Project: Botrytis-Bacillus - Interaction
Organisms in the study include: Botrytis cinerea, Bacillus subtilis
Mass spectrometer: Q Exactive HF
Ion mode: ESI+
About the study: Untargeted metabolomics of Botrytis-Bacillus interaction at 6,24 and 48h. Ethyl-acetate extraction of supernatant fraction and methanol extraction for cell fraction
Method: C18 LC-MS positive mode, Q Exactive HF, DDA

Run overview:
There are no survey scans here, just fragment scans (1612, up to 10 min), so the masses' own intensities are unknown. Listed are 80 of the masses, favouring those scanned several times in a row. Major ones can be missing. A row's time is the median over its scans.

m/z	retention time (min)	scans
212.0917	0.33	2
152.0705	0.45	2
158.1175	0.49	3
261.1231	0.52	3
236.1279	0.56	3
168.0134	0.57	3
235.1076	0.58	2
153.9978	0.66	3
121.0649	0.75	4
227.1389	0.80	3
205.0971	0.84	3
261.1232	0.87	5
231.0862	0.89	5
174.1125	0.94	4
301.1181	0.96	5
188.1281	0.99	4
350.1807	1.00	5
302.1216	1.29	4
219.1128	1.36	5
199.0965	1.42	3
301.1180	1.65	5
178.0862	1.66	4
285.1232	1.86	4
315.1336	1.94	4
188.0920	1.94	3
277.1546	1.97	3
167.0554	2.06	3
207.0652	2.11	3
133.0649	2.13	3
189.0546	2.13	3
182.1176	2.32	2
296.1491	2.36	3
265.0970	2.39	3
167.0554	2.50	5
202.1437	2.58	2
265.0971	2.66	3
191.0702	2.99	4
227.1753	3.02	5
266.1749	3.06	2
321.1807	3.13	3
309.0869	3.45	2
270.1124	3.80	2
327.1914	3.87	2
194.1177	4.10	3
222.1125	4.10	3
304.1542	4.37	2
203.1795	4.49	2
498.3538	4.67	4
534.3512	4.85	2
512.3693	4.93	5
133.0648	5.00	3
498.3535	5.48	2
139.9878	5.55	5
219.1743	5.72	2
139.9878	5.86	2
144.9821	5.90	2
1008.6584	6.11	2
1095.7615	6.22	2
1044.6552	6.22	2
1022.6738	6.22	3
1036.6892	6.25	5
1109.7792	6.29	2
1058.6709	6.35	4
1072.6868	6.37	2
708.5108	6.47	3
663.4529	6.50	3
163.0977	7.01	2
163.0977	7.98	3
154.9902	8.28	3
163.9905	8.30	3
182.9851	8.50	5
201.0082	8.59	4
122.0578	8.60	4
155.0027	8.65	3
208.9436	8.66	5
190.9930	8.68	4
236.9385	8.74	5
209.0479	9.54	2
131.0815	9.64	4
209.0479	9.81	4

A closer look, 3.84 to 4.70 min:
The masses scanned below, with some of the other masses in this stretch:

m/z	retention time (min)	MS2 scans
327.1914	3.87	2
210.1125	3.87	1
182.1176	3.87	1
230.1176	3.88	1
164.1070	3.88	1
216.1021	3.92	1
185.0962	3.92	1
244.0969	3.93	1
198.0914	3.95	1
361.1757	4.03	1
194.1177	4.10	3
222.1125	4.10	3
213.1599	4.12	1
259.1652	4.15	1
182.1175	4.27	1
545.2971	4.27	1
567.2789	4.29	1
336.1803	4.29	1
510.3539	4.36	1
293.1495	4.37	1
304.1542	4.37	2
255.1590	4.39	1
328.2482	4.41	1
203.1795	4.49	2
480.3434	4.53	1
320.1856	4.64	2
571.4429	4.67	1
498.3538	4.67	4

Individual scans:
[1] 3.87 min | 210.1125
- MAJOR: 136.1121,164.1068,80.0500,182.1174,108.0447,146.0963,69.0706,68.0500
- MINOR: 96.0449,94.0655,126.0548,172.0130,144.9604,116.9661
C11H16NO3+; most likely C11H15NO3 as [M+H]+. No structure assigned. Estimated probability 1.00.
Chance of each structure for C11H15NO3 [M+H]+: 0.24 2-(2-formylpyrrol-1-yl)-4-methylpentanoic acid, CC(C)CC(C(=O)O)n1cccc1C=O; 0.15 2-(2-formylpyrrol-1-yl)-3-methylpentanoic acid, CCC(C)C(C(=O)O)n1cccc1C=O; 0.05 6-(5-formyl-1H-pyrrol-2-yl)hexanoic acid, O=Cc1ccc(CCCCCC(=O)O)[nH]1; 0.56 none of these

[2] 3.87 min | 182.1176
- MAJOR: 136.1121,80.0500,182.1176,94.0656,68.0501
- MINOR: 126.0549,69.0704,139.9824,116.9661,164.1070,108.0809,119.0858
The ion is C10H16NO2+. Possibly formed in the source. Estimated probability 1.00.

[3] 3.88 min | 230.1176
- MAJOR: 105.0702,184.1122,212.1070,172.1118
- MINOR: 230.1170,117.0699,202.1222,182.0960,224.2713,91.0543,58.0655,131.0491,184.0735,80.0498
C14H16NO2+; most likely C14H15NO2 as [M+H]+. No structure assigned. Estimated probability 0.99.

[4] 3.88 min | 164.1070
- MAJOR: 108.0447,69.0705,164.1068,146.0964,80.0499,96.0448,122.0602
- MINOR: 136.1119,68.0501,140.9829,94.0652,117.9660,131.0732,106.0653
The ion is C10H14NO+. Possibly formed in the source. Estimated probability 1.00.

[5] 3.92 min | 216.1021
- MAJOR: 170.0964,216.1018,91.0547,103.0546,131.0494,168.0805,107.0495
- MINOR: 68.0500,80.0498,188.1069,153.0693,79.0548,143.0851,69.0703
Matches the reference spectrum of 3-phenyl-2-pyrrolylpropanoic acid. Formula C13H13NO2, ion [M+H]+, structure O=C(O)C(Cc1ccccc1)n1cccc1.

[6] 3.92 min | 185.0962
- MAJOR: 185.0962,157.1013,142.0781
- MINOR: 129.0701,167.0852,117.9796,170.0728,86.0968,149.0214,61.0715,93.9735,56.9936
The ion is C13H13O+. Estimated probability 1.00.

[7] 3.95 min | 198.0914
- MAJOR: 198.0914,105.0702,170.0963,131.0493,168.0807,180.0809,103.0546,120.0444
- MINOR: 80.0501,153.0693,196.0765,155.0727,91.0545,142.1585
The ion is C13H12NO+. Estimated probability 0.99.

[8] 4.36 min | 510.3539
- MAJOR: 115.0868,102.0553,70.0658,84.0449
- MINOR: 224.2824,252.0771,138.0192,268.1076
Best ion formula, uncertain: C27H48N3O6+. This ion alone may not settle the call. Estimated probability 0.53.

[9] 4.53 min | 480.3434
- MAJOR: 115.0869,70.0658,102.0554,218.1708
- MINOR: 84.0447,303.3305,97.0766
Best ion formula, uncertain: C26H46N3O5+. This ion alone may not settle the call. Estimated probability 0.79.

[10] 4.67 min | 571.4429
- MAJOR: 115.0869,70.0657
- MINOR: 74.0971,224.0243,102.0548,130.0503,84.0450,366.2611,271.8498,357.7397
Small ions: 130.0503 C5H8NO3+, 115.0869 C5H11N2O+, 102.0548 C4H8NO2+, 74.0971 C4H12N+, 70.0657 C4H8N+. Candidate ion formulas, none certain: C30H59N4O6+ 0.15.

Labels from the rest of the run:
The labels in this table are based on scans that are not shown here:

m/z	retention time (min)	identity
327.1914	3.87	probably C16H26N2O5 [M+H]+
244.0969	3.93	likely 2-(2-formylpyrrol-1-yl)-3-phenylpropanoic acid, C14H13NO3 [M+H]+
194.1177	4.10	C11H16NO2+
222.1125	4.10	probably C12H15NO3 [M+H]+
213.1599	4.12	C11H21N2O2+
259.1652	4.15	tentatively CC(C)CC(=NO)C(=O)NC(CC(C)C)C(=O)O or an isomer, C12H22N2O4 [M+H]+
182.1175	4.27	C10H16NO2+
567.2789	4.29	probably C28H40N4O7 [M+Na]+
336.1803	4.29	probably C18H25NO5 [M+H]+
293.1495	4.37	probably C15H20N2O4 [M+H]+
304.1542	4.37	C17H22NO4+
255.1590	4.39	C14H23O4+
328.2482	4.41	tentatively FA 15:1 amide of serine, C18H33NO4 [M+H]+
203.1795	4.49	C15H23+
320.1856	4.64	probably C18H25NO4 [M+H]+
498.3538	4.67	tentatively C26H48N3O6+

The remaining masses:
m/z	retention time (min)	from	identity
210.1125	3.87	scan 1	probably C11H15NO3 [M+H]+
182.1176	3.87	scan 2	C10H16NO2+
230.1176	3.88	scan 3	probably C14H15NO2 [M+H]+
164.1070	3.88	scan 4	C10H14NO+
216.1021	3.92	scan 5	putatively 3-phenyl-2-pyrrolylpropanoic acid, C13H13NO2 [M+H]+
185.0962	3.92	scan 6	C13H13O+
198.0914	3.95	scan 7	C13H12NO+
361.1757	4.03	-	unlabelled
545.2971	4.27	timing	probably [M+H]+ of the molecule that gives 567.2789 (C28H40N4O7)
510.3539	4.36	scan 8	tentatively C27H48N3O6+
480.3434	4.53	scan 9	tentatively C26H46N3O5+
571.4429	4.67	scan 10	unlabelled

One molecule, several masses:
- At 4.29 min, 2 masses probably come from one molecule, C28H40N4O7: 567.2789 [M+Na]+ and 545.2971 [M+H]+.